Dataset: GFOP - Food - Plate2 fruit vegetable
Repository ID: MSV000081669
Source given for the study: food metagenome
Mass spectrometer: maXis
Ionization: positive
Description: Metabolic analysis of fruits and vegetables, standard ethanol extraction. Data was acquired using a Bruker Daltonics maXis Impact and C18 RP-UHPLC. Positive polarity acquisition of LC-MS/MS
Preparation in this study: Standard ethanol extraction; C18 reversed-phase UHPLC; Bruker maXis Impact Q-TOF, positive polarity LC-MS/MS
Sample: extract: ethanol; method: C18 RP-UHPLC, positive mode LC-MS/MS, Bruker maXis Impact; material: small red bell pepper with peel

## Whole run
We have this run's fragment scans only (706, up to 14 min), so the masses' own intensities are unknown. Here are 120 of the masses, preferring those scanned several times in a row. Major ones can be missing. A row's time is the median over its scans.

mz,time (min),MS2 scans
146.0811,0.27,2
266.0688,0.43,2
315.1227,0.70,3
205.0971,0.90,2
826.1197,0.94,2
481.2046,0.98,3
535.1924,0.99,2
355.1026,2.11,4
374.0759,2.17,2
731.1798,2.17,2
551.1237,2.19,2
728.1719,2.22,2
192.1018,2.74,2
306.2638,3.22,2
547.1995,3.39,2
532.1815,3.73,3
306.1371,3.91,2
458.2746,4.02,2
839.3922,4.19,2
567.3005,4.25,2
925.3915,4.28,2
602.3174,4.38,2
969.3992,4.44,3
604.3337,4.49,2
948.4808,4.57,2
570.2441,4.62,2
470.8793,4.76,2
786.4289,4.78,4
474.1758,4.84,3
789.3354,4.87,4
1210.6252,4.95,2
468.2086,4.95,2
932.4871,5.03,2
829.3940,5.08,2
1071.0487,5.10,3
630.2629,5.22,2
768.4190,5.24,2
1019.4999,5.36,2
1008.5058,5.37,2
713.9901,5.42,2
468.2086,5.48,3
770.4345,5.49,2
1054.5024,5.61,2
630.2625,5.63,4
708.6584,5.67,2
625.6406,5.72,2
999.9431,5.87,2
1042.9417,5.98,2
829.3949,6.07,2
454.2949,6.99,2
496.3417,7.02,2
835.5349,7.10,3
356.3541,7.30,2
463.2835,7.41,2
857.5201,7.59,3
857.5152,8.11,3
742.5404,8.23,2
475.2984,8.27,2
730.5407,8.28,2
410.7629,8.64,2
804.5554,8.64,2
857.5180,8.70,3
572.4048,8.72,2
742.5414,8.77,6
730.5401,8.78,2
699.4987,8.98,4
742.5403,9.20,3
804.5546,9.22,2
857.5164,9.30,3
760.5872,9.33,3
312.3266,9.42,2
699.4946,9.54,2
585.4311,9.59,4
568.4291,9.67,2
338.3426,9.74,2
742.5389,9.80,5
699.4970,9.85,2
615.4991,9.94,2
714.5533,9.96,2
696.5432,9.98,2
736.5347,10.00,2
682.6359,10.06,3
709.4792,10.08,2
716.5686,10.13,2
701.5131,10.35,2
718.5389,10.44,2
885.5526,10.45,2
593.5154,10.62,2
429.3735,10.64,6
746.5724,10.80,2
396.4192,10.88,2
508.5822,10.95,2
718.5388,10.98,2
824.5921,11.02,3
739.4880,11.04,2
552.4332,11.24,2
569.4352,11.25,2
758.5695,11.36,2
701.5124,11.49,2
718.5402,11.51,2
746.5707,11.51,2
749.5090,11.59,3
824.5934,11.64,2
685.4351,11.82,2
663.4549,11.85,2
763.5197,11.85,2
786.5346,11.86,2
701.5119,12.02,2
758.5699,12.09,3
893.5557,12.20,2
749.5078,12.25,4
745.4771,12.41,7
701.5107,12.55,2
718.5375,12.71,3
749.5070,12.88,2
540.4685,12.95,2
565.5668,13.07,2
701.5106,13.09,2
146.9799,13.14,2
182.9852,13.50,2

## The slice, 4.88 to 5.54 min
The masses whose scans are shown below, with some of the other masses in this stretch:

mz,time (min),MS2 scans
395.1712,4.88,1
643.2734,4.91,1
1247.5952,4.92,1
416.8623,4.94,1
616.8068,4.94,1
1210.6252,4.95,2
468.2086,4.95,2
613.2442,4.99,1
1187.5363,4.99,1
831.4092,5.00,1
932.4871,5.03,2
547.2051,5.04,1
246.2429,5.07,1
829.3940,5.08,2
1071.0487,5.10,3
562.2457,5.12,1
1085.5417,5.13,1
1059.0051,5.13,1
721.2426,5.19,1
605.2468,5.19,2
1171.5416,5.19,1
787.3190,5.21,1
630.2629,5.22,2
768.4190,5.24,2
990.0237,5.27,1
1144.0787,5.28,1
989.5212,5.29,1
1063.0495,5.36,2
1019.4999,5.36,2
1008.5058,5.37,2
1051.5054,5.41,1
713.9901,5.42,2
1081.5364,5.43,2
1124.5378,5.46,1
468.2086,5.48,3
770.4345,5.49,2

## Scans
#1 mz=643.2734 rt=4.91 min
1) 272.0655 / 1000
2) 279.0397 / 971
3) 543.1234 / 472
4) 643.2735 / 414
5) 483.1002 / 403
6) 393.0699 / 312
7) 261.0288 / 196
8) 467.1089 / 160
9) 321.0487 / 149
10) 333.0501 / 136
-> Not annotated.

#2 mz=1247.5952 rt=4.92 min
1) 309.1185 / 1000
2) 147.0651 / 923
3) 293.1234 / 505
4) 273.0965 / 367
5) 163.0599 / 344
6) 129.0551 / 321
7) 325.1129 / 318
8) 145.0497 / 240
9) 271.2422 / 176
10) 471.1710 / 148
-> Tentatively C=CC(C)(CCC=C(C)CCC=C(C)CCC=C(C)COC1OC(COC2OC(C)C(O)C(O)C2O)C(OC2OC(C)C(OC3OC(CO)C(O)C(O)C3O)C(O)C2O)C(O)C1O)OC1OC(CO)C(O)C(O)C1OC1OC(CO)C(O)C(O)C1O or a related isomer (C56H94O30, [M+H]+). Likely class: Prenol lipids.

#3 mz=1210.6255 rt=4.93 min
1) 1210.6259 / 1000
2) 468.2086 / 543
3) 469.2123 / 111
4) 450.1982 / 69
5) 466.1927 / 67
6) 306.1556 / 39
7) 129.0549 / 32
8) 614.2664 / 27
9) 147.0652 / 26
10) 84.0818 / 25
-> Best ion formula, uncertain: C57H96NO26+.

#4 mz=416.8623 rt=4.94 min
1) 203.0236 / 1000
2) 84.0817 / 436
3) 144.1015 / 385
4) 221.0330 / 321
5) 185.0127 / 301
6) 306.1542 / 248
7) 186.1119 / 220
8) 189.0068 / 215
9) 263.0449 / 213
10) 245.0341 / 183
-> Fragments with one fitting formula: 84.0817 C5H10N+.

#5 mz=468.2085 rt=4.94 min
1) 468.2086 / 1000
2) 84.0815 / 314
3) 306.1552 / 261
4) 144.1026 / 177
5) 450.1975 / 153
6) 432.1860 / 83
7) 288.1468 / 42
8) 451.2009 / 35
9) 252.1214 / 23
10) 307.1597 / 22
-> Neutral losses: H2O to 450.1975, 2 H2O to 432.1860, C6H10O5 to 306.1552, C12H20O10 to 144.1026. Assigned ions: 306.1552 C13H24NO7+, 84.0815 C5H10N+. Best ion formula, uncertain: C19H34NO12+.

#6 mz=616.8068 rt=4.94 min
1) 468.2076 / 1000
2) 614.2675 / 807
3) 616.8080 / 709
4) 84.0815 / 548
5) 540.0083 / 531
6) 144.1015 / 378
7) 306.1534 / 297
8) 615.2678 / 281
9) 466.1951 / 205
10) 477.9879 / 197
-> Fragments with one fitting formula: 84.0815 C5H10N+.

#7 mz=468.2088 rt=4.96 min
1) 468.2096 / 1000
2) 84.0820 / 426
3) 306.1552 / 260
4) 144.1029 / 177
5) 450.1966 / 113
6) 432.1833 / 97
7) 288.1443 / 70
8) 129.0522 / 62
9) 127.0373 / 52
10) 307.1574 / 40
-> Neutral losses: H2O to 450.1966, C6H10O5 to 306.1552, C6H12O6 to 288.1443, C12H20O10 to 144.1029. Best ion formula, uncertain: C19H34NO12+.

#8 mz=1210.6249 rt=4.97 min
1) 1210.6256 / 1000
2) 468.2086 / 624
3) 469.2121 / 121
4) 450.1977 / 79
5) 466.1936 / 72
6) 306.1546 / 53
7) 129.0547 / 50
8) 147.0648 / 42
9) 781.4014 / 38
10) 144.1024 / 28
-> Best ion formula, uncertain: C57H96NO26+.

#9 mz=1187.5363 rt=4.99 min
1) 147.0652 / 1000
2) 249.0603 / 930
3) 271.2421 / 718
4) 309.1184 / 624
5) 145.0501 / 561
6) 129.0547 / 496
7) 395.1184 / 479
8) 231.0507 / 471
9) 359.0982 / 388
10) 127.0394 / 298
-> No annotation.

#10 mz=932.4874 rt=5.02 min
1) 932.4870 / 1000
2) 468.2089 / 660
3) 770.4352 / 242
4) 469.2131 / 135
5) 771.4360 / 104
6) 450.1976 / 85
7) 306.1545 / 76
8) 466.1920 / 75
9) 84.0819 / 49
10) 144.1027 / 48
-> Neutral losses: C6H10O5 to 770.4352. Fragments with one fitting formula: 144.1027 C7H14NO2+, 84.0819 C5H10N+.

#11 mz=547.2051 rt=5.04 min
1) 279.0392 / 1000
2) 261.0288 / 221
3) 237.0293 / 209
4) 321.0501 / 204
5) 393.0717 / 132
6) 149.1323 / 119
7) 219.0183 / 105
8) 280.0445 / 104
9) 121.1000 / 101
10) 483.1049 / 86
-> Fragments with one fitting formula: 149.1323 C11H17+. Tentative formulas, best first: C28H32N2NaO8+, score 0.12.

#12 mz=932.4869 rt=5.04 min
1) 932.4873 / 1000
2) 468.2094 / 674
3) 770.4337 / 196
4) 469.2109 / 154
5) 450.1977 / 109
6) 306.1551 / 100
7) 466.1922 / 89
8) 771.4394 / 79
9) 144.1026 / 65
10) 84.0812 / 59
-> Neutral losses: C6H10O5 to 770.4337. Fragments with one fitting formula: 144.1026 C7H14NO2+, 84.0812 C5H10N+.

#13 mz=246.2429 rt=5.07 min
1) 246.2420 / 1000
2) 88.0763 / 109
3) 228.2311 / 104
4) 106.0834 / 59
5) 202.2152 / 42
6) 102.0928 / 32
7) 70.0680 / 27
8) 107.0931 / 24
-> C14H32NO2+; most likely C14H31NO2 as [M+H]+. No structure assigned. A better scan would help confirm this.
Possible structures (probability):
  2-[decyl(2-hydroxyethyl)amino]ethanol, CCCCCCCCCCN(CCO)CCO as [M+H]+ 0.27
  Myristic acid, CCCCCCCCCCCCCC(=O)O as [M+NH4]+ 0.04
  other 0.69

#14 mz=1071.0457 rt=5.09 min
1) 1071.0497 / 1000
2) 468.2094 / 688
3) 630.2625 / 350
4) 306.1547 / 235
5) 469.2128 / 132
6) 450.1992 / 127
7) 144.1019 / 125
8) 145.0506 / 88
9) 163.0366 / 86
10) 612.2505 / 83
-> Not annotated.

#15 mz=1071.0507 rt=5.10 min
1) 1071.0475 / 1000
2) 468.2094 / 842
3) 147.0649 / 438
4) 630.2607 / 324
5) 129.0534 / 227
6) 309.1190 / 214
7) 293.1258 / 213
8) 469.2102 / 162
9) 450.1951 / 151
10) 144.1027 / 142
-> Fragments with one fitting formula: 144.1027 C7H14NO2+.

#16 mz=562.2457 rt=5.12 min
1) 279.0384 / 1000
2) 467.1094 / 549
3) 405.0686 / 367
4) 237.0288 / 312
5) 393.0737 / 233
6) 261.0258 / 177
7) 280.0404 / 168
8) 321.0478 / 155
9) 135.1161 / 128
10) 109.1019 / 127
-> Fragments with one fitting formula: 109.1019 C8H13+.

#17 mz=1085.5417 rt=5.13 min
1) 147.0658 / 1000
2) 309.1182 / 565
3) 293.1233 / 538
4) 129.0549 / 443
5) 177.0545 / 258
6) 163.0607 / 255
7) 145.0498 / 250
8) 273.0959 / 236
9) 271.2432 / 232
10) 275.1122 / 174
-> Tentative: Capsianoside ii (C50H84O25, [M+H]+), C=CC(C)(CCC=C(C)CCC=C(C)CCC=C(C)COC1OC(C)C(O)C(OC2OC(COC3OC(C)C(O)C(O)C3O)C(O)C(O)C2O)C1O)OC1OC(CO)C(O)C(O)C1OC1OC(CO)C(O)C(O)C1O, or a close isomer.

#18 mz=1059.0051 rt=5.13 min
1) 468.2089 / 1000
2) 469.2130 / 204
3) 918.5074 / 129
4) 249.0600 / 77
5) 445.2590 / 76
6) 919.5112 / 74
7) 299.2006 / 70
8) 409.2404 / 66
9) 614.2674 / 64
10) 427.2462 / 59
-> Best ion formula, uncertain: C68H132NO6+.

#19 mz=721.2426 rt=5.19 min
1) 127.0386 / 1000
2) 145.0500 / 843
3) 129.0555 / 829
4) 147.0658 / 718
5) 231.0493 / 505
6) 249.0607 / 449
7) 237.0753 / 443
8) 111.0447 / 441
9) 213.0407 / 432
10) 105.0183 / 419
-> Fragments with one fitting formula: 129.0555 C6H9O3+, 111.0447 C6H7O2+, 105.0183 C3H5O4+.

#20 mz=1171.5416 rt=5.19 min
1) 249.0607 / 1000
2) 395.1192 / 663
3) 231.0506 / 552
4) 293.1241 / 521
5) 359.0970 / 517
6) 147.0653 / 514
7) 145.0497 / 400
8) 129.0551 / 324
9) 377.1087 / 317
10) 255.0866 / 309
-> Assigned ions: 395.1192 C15H23O12+, 249.0607 C9H13O8+, 231.0506 C9H11O7+. Ion formula C53H87O28+; adduct and structure open. Likely class: Prenol lipids.

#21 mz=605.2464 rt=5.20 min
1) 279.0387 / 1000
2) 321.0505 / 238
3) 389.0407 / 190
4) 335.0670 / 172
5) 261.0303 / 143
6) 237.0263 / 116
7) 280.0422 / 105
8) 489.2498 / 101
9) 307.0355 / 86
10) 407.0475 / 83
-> Tentative formulas, best first: C31H38N2NaO9+, score 0.09.

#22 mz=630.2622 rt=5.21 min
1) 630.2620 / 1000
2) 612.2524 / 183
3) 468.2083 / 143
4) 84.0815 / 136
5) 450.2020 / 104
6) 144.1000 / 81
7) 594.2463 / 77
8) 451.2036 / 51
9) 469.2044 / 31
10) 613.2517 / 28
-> Neutral losses: H2O to 612.2524, C6H10O5 to 468.2083, C6H12O6 to 450.2020. Fragments with one fitting formula: 84.0815 C5H10N+.

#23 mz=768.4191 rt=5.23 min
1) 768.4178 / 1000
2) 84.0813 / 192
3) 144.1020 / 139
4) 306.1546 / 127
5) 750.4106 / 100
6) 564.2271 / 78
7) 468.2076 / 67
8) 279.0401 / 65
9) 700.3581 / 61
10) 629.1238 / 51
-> Neutral losses: H2O to 750.4106, C5H8 to 700.3581. Fragments with one fitting formula: 84.0813 C5H10N+.

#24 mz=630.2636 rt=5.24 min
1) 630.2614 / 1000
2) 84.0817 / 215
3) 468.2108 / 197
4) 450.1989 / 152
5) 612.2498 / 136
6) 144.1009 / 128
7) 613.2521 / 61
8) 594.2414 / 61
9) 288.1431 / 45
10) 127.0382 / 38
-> Peaks explained: 612.2498 C33H32F2N7O3+, 594.2414 C33H30F2N7O2+, 84.0817 C5H10N+. Formula only (level 4): ion C33H34F2N7O4+; adduct uncertain.

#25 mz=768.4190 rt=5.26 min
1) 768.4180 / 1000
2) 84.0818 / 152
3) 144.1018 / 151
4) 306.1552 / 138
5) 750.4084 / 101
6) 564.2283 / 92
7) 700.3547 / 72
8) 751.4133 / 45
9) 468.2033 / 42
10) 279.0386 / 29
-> Neutral losses: H2O to 750.4084, C5H8 to 700.3547. Fragments with one fitting formula: 84.0818 C5H10N+.

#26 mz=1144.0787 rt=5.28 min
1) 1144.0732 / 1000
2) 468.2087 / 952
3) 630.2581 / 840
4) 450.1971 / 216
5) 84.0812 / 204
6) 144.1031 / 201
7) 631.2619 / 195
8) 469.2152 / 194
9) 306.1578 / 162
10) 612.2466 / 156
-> Fragments with one fitting formula: 144.1031 C7H14NO2+, 84.0812 C5H10N+.

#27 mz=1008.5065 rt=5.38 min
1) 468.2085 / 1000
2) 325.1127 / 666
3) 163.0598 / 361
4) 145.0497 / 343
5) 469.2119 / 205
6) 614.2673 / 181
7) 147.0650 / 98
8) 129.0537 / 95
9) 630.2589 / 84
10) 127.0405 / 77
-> No confident match or formula.

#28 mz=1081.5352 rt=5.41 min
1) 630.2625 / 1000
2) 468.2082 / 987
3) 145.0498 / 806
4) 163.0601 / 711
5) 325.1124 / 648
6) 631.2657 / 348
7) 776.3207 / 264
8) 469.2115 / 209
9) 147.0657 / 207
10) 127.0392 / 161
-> Not annotated.

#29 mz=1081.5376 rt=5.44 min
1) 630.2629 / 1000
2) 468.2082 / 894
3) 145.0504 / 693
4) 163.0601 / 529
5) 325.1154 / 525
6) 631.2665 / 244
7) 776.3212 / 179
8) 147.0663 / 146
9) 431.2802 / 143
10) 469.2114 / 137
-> Unassigned.

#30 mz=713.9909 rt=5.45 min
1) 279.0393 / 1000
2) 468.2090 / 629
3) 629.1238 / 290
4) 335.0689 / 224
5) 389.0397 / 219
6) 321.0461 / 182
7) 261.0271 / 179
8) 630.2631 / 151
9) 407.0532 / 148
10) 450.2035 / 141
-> No confident match or formula.

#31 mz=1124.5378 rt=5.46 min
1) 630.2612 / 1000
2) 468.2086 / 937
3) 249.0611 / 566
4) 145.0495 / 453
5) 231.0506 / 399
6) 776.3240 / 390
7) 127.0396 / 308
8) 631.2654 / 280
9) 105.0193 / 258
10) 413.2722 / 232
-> No confident match or formula.

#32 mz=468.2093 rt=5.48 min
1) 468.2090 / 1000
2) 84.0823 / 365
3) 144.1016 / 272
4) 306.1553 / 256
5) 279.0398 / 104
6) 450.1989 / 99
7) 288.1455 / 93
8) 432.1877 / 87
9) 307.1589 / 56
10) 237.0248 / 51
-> Neutral losses: H2O to 450.1989, C6H10O5 to 306.1553, C6H12O6 to 288.1455, C12H20O10 to 144.1016. Best ion formula, uncertain: C19H34NO12+.

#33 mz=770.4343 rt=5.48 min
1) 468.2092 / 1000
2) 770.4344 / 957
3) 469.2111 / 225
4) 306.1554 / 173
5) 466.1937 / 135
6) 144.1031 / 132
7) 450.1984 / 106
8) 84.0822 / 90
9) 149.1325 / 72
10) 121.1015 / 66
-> Fragments with one fitting formula: 149.1325 C11H17+, 144.1031 C7H14NO2+, 121.1015 C9H13+.

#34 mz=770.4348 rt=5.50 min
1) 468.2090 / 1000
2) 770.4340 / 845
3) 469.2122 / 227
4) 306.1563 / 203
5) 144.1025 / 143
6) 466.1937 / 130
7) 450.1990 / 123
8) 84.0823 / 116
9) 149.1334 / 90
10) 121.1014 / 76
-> Fragments with one fitting formula: 149.1334 C11H17+, 121.1014 C9H13+.

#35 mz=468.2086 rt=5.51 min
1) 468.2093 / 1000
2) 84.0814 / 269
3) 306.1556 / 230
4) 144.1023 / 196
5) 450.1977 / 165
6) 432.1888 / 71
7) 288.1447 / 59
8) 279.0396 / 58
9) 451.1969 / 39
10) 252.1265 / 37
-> Neutral losses: H2O to 450.1977, 2 H2O to 432.1888, C6H10O5 to 306.1556, C12H20O10 to 144.1023. Fragments with one fitting formula: 84.0814 C5H10N+.

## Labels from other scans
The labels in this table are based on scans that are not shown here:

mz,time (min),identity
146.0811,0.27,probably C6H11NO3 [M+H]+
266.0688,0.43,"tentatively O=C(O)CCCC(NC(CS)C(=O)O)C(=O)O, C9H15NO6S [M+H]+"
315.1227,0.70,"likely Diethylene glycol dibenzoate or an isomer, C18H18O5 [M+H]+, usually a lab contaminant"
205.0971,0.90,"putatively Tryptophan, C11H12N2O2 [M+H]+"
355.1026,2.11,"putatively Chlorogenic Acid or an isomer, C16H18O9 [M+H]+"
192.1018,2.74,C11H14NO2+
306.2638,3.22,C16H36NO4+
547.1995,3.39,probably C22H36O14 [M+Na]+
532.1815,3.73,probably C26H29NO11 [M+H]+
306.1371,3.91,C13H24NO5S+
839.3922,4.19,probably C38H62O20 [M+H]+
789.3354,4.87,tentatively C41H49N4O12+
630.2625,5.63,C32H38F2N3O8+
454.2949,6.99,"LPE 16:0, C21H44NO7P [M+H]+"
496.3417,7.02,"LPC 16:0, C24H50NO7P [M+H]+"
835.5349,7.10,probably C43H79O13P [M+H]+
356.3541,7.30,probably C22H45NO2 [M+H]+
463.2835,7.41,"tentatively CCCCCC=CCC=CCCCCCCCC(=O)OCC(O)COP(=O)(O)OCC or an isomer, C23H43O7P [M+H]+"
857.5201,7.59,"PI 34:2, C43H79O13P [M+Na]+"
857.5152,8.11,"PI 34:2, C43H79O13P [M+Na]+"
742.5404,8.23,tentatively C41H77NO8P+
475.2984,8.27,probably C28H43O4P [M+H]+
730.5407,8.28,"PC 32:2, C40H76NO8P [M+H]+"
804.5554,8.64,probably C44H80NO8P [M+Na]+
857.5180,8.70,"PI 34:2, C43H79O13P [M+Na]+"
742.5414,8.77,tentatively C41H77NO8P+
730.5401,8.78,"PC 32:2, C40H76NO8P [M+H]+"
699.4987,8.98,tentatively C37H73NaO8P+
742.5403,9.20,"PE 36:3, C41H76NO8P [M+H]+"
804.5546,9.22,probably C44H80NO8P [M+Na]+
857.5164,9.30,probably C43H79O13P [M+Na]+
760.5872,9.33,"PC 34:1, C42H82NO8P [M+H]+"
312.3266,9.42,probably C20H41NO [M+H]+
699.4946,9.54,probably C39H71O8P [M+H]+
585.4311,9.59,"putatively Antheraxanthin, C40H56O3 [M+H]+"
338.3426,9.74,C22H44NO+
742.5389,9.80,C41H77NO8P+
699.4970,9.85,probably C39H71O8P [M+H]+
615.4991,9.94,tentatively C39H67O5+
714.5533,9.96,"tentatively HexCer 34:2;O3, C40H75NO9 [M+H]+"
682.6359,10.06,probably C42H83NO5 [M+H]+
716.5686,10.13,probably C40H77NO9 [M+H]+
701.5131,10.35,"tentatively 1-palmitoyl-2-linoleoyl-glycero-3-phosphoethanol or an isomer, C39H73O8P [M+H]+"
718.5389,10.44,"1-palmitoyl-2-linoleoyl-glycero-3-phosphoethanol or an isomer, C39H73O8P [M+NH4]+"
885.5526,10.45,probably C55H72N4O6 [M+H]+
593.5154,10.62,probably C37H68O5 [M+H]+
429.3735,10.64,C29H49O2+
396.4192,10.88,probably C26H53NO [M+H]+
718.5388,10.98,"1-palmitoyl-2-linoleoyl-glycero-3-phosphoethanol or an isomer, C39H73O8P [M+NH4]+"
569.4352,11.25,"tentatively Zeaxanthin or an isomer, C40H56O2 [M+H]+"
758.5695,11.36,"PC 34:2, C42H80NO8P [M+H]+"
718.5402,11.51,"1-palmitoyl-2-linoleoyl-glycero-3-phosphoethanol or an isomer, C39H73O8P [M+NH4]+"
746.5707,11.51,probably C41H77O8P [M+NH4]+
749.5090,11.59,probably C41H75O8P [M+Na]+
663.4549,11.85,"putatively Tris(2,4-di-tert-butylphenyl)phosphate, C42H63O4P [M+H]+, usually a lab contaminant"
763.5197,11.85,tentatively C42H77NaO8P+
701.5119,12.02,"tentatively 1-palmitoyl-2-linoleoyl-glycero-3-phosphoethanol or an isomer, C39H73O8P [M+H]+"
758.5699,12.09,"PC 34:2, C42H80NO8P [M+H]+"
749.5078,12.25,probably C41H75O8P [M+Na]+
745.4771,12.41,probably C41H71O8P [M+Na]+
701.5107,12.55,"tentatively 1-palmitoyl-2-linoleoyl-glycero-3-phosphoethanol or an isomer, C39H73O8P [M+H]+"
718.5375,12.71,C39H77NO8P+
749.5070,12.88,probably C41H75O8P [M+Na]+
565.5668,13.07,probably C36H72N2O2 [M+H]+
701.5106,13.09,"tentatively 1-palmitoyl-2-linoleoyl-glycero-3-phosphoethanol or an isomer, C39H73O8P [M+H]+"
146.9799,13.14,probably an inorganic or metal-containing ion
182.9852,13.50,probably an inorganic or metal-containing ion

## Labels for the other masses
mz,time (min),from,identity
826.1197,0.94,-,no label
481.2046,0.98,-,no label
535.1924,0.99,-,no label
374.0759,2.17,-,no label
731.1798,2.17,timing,probably [2M+Na]+ of the molecule that gives 355.1026 (putatively Chlorogenic Acid or an isomer)
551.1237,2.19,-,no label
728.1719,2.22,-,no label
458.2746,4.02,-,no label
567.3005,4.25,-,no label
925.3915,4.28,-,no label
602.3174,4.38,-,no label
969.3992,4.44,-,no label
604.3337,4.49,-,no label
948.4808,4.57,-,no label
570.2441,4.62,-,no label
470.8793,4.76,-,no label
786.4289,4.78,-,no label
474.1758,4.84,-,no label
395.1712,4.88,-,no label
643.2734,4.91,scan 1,no label
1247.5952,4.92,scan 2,"tentatively C=CC(C)(CCC=C(C)CCC=C(C)CCC=C(C)COC1OC(COC2OC(C)C(O)C(O)C2O)C(OC2OC(C)C(OC3OC(CO)C(O)C(O)C3O)C(O)C2O)C(O)C1O)OC1OC(CO)C(O)C(O)C1OC1OC(CO)C(O)C(O)C1O or an isomer, C56H94O30 [M+H]+"
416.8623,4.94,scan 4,no label
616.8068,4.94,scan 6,no label
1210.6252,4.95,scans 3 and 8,tentatively C57H96NO26+
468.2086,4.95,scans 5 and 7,tentatively C19H34NO12+
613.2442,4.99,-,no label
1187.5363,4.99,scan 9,no label
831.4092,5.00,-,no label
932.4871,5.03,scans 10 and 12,no label
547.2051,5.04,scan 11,no label
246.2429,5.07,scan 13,probably C14H31NO2 [M+H]+
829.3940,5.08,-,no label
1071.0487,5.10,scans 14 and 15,no label
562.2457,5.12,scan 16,no label
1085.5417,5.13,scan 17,"tentatively Capsianoside ii or an isomer, C50H84O25 [M+H]+"
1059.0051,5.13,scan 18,tentatively C68H132NO6+
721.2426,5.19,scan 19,no label
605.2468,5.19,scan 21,no label
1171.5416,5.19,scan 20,C53H87O28+
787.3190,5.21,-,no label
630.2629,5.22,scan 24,C33H34F2N7O4+
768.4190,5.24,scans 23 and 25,no label
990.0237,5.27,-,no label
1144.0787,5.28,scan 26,no label
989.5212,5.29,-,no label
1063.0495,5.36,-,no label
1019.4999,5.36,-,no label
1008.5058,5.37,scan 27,no label
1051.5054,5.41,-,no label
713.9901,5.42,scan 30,no label
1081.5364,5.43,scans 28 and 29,no label
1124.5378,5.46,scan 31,no label
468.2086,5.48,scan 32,tentatively C19H34NO12+
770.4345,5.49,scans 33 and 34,no label
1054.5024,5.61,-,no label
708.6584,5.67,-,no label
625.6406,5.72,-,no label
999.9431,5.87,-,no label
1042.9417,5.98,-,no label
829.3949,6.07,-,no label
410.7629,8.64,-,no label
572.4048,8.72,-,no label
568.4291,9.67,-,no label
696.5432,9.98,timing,probably [M+H-H2O]+ of the molecule that gives 714.5533 (tentatively HexCer 34:2;O3)
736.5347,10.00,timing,probably [M+Na]+ of the molecule that gives 714.5533 (tentatively HexCer 34:2;O3)
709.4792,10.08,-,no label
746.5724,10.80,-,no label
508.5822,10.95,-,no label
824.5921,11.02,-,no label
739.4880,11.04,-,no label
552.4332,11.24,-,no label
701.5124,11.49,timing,probably [M+H]+ of the molecule that gives 718.5402 (C39H73O8P)
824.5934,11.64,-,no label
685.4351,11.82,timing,"probably [M+Na]+ of the molecule that gives 663.4549 (putatively Tris(2,4-di-tert-butylphenyl)phosphate), usually a lab contaminant"
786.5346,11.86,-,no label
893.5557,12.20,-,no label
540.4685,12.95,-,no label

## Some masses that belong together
- At 2.11 min, 2 masses probably come from one molecule, putatively Chlorogenic Acid or an isomer (C16H18O9): 355.1026 [M+H]+ and 731.1798 [2M+Na]+.
- At 9.96 min, 3 masses probably come from one molecule, tentatively HexCer 34:2;O3 (C40H75NO9): 714.5533 [M+H]+, 736.5347 [M+Na]+ and 696.5432 [M+H-H2O]+.
- At 11.51 min, 2 masses probably come from one molecule, 1-palmitoyl-2-linoleoyl-glycero-3-phosphoethanol or an isomer (C39H73O8P): 718.5402 [M+NH4]+ and 701.5124 [M+H]+.
- At 11.85 min, 2 masses probably come from one molecule, putatively Tris(2,4-di-tert-butylphenyl)phosphate (C42H63O4P), usually a lab contaminant: 663.4549 [M+H]+ and 685.4351 [M+Na]+.